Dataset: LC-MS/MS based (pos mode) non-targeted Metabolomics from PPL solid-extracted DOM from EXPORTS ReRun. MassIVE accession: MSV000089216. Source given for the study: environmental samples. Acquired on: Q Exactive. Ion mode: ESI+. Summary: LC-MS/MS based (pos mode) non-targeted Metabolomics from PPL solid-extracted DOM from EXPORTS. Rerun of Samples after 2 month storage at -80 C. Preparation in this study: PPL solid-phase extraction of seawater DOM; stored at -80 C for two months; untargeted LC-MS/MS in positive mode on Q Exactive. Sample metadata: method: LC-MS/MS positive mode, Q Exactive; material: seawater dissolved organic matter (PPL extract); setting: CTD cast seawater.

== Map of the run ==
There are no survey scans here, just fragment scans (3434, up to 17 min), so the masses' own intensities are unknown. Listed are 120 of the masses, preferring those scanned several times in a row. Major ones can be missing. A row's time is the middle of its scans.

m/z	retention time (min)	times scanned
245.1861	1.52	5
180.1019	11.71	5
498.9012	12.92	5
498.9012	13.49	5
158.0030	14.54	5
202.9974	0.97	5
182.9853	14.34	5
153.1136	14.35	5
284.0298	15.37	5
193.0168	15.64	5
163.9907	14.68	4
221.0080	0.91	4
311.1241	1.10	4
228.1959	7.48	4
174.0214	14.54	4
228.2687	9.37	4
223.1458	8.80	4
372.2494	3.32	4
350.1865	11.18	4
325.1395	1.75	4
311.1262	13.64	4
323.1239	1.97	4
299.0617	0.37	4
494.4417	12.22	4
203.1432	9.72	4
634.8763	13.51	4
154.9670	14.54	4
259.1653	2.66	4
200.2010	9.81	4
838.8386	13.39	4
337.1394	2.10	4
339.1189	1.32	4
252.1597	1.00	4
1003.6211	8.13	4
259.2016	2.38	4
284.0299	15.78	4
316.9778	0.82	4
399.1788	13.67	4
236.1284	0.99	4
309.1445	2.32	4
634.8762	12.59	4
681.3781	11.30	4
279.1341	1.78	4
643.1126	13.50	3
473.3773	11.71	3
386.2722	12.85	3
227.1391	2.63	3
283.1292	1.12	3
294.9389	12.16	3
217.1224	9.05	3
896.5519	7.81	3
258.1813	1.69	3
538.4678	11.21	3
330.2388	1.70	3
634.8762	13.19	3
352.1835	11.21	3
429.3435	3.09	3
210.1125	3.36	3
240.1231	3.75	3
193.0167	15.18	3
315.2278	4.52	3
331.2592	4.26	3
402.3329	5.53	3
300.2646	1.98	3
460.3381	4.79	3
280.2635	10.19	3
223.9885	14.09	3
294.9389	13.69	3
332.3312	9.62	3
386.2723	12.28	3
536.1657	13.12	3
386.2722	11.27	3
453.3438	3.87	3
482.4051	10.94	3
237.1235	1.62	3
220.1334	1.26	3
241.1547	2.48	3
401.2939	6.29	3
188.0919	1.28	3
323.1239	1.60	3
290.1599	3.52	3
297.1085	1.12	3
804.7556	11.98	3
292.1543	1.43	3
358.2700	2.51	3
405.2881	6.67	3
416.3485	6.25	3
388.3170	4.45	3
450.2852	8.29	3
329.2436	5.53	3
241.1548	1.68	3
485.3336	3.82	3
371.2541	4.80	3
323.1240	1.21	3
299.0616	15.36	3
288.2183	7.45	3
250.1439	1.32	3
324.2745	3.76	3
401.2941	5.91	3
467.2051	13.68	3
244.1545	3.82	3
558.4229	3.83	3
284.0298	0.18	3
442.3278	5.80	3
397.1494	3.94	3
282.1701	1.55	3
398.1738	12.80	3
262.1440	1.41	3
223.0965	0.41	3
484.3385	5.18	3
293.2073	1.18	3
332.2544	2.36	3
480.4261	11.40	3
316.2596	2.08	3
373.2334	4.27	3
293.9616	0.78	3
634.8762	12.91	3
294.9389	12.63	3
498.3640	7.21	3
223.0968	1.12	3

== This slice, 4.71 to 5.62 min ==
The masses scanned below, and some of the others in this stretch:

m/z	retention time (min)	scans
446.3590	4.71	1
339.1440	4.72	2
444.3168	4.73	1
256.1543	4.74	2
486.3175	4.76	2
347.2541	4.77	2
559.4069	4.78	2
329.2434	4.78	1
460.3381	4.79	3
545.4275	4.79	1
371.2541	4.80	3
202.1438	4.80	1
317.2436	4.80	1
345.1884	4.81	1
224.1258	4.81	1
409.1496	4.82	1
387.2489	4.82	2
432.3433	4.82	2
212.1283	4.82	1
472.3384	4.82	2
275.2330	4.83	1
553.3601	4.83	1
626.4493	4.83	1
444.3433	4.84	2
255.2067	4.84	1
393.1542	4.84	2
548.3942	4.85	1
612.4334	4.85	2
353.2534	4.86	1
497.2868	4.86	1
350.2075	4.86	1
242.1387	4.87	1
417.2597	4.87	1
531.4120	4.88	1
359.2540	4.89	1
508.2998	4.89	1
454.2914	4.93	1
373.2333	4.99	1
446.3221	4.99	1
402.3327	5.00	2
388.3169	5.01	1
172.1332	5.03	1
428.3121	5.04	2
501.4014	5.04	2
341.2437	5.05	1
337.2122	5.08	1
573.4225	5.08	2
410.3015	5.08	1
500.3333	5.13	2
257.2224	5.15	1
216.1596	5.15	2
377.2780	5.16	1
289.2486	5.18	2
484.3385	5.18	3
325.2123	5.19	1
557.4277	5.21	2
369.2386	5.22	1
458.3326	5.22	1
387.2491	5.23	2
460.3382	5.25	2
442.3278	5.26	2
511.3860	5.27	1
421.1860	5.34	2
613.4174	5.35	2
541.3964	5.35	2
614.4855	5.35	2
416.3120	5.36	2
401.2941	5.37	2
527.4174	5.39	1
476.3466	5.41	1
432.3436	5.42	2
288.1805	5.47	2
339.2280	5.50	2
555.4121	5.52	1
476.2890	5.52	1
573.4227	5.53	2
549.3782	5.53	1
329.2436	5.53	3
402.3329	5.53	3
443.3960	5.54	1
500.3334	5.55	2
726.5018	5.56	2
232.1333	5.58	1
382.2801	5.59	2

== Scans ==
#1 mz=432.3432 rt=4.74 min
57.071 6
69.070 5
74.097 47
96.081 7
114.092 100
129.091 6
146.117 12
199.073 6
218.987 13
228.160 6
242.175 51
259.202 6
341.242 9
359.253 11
Fragments with one fitting formula: 146.117 C7H16NO2+, 114.092 C6H12NO+, 96.081 C6H10N+, 74.097 C4H12N+, 69.070 C5H9+. Tentative formulas, best first: C22H46N3O5+ 0.21.

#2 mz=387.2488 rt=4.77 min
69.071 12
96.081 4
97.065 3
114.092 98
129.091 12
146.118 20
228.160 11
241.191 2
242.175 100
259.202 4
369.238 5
Likely formula C19H34N2O6 ([M+H]+, ion C19H35N2O6+). (p = 1.00).
Fragment ions: 259.202 C13H27N2O3+ | 242.175 C13H24NO3+ | 228.160 C12H22NO3+ | 146.118 C7H16NO2+ | 129.091 C7H13O2+ | 114.092 C6H12NO+ | 96.081 C6H10N+ | 69.071 C5H9+
Ranked candidates for C19H34N2O6 [M+H]+: COC(=O)CCCCCNC(=O)CCCCCNC(=O)CCCCC(=O)O (in silico) (0.16) | other (0.84)

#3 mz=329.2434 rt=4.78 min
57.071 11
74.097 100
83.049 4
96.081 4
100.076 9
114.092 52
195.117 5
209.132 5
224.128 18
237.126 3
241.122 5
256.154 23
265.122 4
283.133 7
Fragments with one fitting formula: 114.092 C6H12NO+, 100.076 C5H10NO+, 74.097 C4H12N+. Tentative formulas, best first: C17H33N2O4+ 0.30.

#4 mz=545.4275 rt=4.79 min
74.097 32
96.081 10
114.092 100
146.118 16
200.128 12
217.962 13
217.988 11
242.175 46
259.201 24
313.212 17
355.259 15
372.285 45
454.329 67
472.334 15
Fragments with one fitting formula: 146.118 C7H16NO2+, 114.092 C6H12NO+, 96.081 C6H10N+, 74.097 C4H12N+.

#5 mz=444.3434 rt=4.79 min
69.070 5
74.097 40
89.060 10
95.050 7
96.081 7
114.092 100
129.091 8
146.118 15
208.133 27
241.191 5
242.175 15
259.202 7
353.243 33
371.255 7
Fragments with one fitting formula: 146.118 C7H16NO2+, 129.091 C7H13O2+, 114.092 C6H12NO+, 96.081 C6H10N+, 95.050 C6H7O+, 89.060 C4H9O2+, 74.097 C4H12N+.

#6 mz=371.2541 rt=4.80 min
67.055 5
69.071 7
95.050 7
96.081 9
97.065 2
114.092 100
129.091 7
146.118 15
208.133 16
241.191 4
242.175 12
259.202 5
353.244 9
Likely formula C19H34N2O5 ([M+H]+, ion C19H35N2O5+). (p = 0.90).
Fragment ions: 353.244 C19H33N2O4+ (loss of H2O) | 259.202 C13H27N2O3+ | 242.175 C13H24NO3+ | 208.133 C12H18NO2+ | 146.118 C7H16NO2+ | 129.091 C7H13O2+ | 114.092 C6H12NO+ | 96.081 C6H10N+ | 95.050 C6H7O+ | 69.071 C5H9+ | 67.055 C5H7+

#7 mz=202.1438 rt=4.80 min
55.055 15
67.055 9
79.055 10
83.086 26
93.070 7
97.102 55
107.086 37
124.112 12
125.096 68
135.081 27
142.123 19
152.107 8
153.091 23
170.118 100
Likely formula C10H19NO3 ([M+H]+, ion C10H20NO3+). (p = 0.99).
Fragment ions: 170.118 C9H16NO2+ (loss of CH4O) | 153.091 C9H13O2+ | 152.107 C9H14NO+ | 142.123 C8H16NO+ (loss of C2H4O2) | 135.081 C9H11O+ | 125.096 C8H13O+ (loss of C2H7NO2) | 124.112 C8H14N+ (loss of C2H6O3) | 107.086 C8H11+ | 97.102 C7H13+ | 93.070 C7H9+ | 83.086 C6H11+ | 79.055 C6H7+ | 67.055 C5H7+ | 55.055 C4H7+
Ranked candidates for C10H19NO3 [M+H]+: methyl 9-amino-9-oxononanoate, COC(=O)CCCCCCCC(N)=O (0.42) | 10-amino-10-oxodecanoic acid, NC(=O)CCCCCCCCC(=O)O (0.03) | 8-amino-3,6-dimethyl-8-oxooctanoic acid, CC(CCC(C)CC(=O)O)CC(N)=O (0.03) | other (0.52)

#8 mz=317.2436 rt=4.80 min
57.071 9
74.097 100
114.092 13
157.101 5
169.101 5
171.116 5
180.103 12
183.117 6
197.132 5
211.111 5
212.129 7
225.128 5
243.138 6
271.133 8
Ion formula probably C16H33N2O4+. This ion alone may not settle the call. (p = 0.53).
Fragment ions: 171.116 C13H15+ | 169.101 C13H13+ | 157.101 C12H13+ | 114.092 C6H12NO+ | 74.097 C4H12N+ | 57.071 C4H9+

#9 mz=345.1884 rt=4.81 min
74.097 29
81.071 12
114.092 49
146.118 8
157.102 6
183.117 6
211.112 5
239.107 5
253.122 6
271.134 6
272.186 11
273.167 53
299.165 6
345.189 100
Ion formula probably C15H30NaO7+. This spectrum alone may not be enough to confirm it.

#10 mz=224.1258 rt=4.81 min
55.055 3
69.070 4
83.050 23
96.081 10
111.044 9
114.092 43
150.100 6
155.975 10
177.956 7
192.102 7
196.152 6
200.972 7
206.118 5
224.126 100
Likely formula C10H19NO3 ([M+Na]+, ion C10H19NNaO3+). (p = 0.93). Class: Fatty Acyls. This ion alone may not settle the call.
Fragment ions: 224.126 C10H19NNaO3+ (precursor) | 114.092 C6H12NO+ | 111.044 C6H7O2+ | 96.081 C6H10N+ | 83.050 C5H7O+ | 69.070 C5H9+ | 55.055 C4H7+

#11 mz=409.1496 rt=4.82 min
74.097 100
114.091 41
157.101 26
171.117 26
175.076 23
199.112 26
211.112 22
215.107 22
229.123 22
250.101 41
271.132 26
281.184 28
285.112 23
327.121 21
Ion formula probably C20H25O9+. (p = 0.59).
Fragment ions: 285.112 C17H17O4+ | 229.123 C15H17O2+ | 215.107 C14H15O2+ | 211.112 C15H15O+ | 199.112 C14H15O+ | 175.076 C11H11O2+ | 171.117 C13H15+ | 157.101 C12H13+

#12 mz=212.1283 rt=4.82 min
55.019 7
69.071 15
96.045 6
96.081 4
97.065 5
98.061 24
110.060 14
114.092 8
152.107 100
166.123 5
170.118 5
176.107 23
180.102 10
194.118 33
The ion is C11H18NO3+. (p = 1.00).
Fragment ions: 194.118 C11H16NO2+ (loss of H2O) | 180.102 C10H14NO2+ (loss of CH4O) | 176.107 C11H14NO+ (loss of 2 H2O) | 170.118 C9H16NO2+ (loss of C2H2O) | 166.123 C10H16NO+ (loss of CH2O2) | 152.107 C9H14NO+ (loss of C2H4O2) | 114.092 C6H12NO+ (loss of C5H6O2) | 110.060 C6H8NO+ | 98.061 C5H8NO+ | 97.065 C6H9O+ | 96.045 C5H6NO+ | 69.071 C5H9+ | 55.019 C3H3O+

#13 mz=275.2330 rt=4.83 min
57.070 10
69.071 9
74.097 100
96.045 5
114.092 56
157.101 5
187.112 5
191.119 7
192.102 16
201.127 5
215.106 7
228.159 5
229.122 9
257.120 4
Fragments with one fitting formula: 114.092 C6H12NO+, 74.097 C4H12N+, 69.071 C5H9+, 57.070 C4H9+. Tentative formulas, best first: C14H31N2O3+ 0.47.

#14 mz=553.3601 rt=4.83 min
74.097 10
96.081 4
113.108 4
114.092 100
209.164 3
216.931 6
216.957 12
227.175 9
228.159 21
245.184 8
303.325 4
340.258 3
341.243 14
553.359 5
Fragments with one fitting formula: 114.092 C6H12NO+, 74.097 C4H12N+.

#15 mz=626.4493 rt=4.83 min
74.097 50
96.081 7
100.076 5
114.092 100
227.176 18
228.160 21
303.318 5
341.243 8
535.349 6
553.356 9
Fragments with one fitting formula: 114.092 C6H12NO+, 100.076 C5H10NO+, 96.081 C6H10N+, 74.097 C4H12N+.

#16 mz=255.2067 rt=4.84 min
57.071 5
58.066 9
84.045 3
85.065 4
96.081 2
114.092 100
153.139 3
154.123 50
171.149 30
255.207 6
The ion is C14H27N2O2+. (p = 1.00). Class: Fatty Acyls.
Fragment ions: 255.207 C14H27N2O2+ (precursor) | 171.149 C9H19N2O+ (loss of C5H8O) | 154.123 C9H16NO+ | 114.092 C6H12NO+ | 58.066 C3H8N+ | 57.071 C4H9+

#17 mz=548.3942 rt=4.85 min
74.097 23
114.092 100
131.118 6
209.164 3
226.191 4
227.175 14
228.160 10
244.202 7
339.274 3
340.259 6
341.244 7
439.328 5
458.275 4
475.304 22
Fragments with one fitting formula: 131.118 C6H15N2O+, 114.092 C6H12NO+, 74.097 C4H12N+.

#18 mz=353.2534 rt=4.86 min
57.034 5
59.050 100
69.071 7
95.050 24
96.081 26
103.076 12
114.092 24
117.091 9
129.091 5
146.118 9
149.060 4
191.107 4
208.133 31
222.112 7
Likely formula C17H36O7 ([M+H]+, ion C17H37O7+). (p = 0.86).
Fragment ions: 129.091 C7H13O2+ | 117.091 C6H13O2+ | 103.076 C5H11O2+ | 95.050 C6H7O+ | 69.071 C5H9+ | 59.050 C3H7O+ | 57.034 C3H5O+

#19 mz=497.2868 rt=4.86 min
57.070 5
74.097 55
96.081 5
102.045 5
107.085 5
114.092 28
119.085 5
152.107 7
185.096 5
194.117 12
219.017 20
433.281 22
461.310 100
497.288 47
Fragments with one fitting formula: 114.092 C6H12NO+, 107.085 C8H11+, 96.081 C6H10N+, 74.097 C4H12N+.

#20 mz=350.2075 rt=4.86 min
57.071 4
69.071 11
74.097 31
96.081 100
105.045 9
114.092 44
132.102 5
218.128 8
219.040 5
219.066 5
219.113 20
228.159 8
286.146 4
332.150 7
Likely formula C18H27N3O4 ([M+H]+, ion C18H28N3O4+). (p = 0.98). Class: Pyridines and derivatives.
Fragment ions: 219.113 C12H15N2O2+ | 219.066 C12H11O4+ | 132.102 C6H14NO2+ | 114.092 C6H12NO+ | 105.045 C6H5N2+ | 96.081 C6H10N+ | 74.097 C4H12N+ | 69.071 C5H9+
Ranked candidates for C18H27N3O4 [M+H]+: O=C(O)CCCCCNC(=O)CCCCCNC(=O)c1ccccn1 (in silico) (0.21) | other (0.79)

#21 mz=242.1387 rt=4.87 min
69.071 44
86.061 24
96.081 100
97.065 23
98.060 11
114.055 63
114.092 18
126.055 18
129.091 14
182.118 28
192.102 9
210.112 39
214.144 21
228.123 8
The ion is C12H20NO4+. (p = 1.00). Class: Fatty Acyls.
Fragment ions: 228.123 C11H18NO4+ (loss of CH2) | 214.144 C11H20NO3+ (loss of CO) | 210.112 C11H16NO3+ (loss of CH4O) | 192.102 C11H14NO2+ | 182.118 C10H16NO2+ (loss of C2H4O2) | 129.091 C7H13O2+ | 126.055 C6H8NO2+ | 114.092 C6H12NO+ | 114.055 C5H8NO2+ | 98.060 C5H8NO+ | 97.065 C6H9O+ | 96.081 C6H10N+ | 86.061 C4H8NO+ | 69.071 C5H9+

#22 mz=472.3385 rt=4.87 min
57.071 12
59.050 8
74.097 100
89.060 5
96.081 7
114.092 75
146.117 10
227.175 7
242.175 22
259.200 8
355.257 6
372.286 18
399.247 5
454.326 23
Likely formula C24H45N3O6 ([M+H]+, ion C24H46N3O6+). (p = 0.96).
Fragment ions: 372.286 C19H38N3O4+ | 242.175 C13H24NO3+ | 146.117 C7H16NO2+ | 114.092 C6H12NO+ | 96.081 C6H10N+ | 74.097 C4H12N+ | 59.050 C3H7O+ | 57.071 C4H9+

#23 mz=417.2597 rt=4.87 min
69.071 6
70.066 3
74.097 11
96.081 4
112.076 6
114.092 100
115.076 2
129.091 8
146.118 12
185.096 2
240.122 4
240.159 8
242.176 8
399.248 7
Likely formula C20H36N2O7 ([M+H]+, ion C20H37N2O7+). (p = 0.94). Class: Fatty Acyls.
Fragment ions: 242.176 C13H24NO3+ | 240.159 C13H22NO3+ | 146.118 C7H16NO2+ | 129.091 C7H13O2+ | 114.092 C6H12NO+ | 112.076 C6H10NO+ | 96.081 C6H10N+ | 74.097 C4H12N+ | 69.071 C5H9+

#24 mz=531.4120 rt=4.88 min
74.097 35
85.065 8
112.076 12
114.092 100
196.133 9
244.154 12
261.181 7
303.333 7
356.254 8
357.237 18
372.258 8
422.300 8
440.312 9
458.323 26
Fragments with one fitting formula: 114.092 C6H12NO+, 112.076 C6H10NO+, 85.065 C5H9O+, 74.097 C4H12N+.

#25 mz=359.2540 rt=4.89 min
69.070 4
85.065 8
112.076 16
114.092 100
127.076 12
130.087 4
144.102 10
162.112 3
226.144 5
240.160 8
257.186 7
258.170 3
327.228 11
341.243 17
Likely formula C18H34N2O5 ([M+H]+, ion C18H35N2O5+). (p = 0.97). Class: Fatty Acyls.
Fragment ions: 240.160 C13H22NO3+ | 226.144 C12H20NO3+ | 144.102 C7H14NO2+ | 127.076 C7H11O2+ | 114.092 C6H12NO+ | 112.076 C6H10NO+ | 85.065 C5H9O+

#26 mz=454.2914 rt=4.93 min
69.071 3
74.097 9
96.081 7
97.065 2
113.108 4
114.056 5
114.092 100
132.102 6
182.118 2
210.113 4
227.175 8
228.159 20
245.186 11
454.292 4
Ion formula probably C23H40N3O6+. (p = 0.78).
Fragment ions: 454.292 C23H40N3O6+ (precursor) | 245.186 C12H25N2O3+ | 228.159 C12H22NO3+ | 227.175 C12H23N2O2+ | 132.102 C6H14NO2+ | 114.092 C6H12NO+ | 114.056 C5H8NO2+ | 96.081 C6H10N+ | 74.097 C4H12N+

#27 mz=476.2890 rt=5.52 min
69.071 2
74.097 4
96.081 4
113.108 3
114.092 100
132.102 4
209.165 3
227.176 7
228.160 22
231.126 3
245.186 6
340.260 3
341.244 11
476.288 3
Ion formula probably C23H43ClN3O5+. (p = 0.69).
Fragment ions: 476.288 C23H43ClN3O5+ (precursor) | 341.244 C18H33N2O4+ | 245.186 C12H25N2O3+ | 228.160 C12H22NO3+ | 227.176 C12H23N2O2+ | 114.092 C6H12NO+
Ranked candidates for C23H42ClN3O5 [M+H]+: O=C(O)CCCCCNC(=O)CCCCCNC(=O)CCCCCNC(=O)CCCCCl (in silico) (0.15) | other (0.85)

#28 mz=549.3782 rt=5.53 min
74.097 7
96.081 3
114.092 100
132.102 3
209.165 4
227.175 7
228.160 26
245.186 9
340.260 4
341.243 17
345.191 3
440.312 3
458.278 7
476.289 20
Fragments with one fitting formula: 114.092 C6H12NO+, 74.097 C4H12N+.

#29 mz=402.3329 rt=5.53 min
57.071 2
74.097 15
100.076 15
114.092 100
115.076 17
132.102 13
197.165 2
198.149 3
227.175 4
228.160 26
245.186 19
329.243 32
Ion formula probably C21H44N3O4+. (p = 0.60).
Fragment ions: 329.243 C17H33N2O4+ (loss of C4H11N) | 245.186 C12H25N2O3+ | 228.160 C12H22NO3+ | 227.175 C12H23N2O2+ | 132.102 C6H14NO2+ | 115.076 C6H11O2+ | 114.092 C6H12NO+ | 100.076 C5H10NO+ | 74.097 C4H12N+

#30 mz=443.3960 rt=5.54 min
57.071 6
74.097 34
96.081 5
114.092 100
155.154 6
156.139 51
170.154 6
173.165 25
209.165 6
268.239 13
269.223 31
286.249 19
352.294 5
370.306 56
Fragments with one fitting formula: 173.165 C9H21N2O+, 170.154 C10H20NO+, 156.139 C9H18NO+, 114.092 C6H12NO+, 96.081 C6H10N+, 74.097 C4H12N+, 57.071 C4H9+.

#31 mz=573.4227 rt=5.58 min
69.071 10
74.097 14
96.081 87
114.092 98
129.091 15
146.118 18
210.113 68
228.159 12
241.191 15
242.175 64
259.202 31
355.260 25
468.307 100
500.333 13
Likely formula C29H53N3O7 ([M+NH4]+, ion C29H57N4O7+). (p = 0.85).
Fragment ions: 500.333 C25H46N3O7+ (loss of C4H11N) | 355.260 C19H35N2O4+ | 259.202 C13H27N2O3+ | 242.175 C13H24NO3+ | 241.191 C13H25N2O2+ | 228.159 C12H22NO3+ | 210.113 C11H16NO3+ | 146.118 C7H16NO2+ | 129.091 C7H13O2+ | 114.092 C6H12NO+ | 96.081 C6H10N+ | 74.097 C4H12N+ | 69.071 C5H9+
Ranked candidates for C29H53N3O7 [M+NH4]+: COC(=O)CCCCCNC(=O)CCCCCNC(=O)CCCCCNC(=O)CCCCC(=O)OC(C)(C)C (in silico) (0.14) | other (0.86)

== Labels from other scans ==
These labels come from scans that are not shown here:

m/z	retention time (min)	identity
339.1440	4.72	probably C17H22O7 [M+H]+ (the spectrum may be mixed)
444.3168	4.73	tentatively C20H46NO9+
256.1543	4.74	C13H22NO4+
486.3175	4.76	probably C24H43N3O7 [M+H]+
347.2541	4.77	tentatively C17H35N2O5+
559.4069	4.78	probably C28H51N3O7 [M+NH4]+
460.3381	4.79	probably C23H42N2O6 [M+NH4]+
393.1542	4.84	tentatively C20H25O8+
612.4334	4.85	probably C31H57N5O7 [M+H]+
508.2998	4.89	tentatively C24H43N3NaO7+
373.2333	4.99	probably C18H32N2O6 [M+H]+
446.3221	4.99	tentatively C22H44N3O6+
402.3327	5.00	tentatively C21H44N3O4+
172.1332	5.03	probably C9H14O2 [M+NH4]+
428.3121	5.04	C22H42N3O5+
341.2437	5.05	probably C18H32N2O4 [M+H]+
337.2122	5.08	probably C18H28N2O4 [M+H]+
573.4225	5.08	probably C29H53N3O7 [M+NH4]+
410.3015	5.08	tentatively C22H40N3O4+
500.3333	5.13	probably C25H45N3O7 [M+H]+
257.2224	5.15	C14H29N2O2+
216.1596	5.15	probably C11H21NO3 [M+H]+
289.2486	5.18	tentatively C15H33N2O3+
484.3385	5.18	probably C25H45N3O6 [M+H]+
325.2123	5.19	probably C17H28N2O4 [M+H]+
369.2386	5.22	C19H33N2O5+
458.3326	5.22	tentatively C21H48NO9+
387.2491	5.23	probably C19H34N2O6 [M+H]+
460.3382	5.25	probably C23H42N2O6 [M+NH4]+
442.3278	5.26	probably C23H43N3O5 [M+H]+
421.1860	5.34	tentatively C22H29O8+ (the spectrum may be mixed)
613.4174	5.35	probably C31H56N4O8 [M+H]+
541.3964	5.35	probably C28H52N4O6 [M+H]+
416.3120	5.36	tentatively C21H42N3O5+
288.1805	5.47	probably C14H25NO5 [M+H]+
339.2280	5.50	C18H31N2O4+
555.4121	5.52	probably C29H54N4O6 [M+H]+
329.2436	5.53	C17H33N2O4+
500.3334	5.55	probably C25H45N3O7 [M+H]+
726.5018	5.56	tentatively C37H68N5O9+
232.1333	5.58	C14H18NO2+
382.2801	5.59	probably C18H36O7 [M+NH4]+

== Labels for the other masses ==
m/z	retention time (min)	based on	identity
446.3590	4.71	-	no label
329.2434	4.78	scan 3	no label
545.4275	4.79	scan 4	no label
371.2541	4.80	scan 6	probably C19H34N2O5 [M+H]+
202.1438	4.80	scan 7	probably C10H19NO3 [M+H]+
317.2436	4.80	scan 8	tentatively C16H33N2O4+
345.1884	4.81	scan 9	tentatively C15H30NaO7+
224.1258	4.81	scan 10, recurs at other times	probably C10H19NO3 [M+Na]+ (perhaps background, or a peak's tail)
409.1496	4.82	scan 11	tentatively C20H25O9+
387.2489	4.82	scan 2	probably C19H34N2O6 [M+H]+
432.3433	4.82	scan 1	no label
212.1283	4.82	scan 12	C11H18NO3+
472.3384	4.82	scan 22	probably C24H45N3O6 [M+H]+
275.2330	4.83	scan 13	no label
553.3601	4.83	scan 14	no label
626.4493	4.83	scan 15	no label
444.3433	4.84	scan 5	no label
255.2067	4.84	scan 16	C14H27N2O2+
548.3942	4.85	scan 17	no label
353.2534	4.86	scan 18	probably C17H36O7 [M+H]+
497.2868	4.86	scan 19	no label
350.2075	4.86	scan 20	probably C18H27N3O4 [M+H]+
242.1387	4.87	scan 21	C12H20NO4+
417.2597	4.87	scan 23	probably C20H36N2O7 [M+H]+
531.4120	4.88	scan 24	no label
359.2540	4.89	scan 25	probably C18H34N2O5 [M+H]+
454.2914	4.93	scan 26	tentatively C23H40N3O6+
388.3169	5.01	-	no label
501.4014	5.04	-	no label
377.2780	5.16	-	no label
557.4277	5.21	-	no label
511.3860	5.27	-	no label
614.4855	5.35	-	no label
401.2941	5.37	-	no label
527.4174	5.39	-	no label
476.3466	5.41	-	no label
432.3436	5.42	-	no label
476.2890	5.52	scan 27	tentatively C23H43ClN3O5+
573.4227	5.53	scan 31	probably C29H53N3O7 [M+NH4]+
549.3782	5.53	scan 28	no label
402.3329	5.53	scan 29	tentatively C21H44N3O4+
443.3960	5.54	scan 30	no label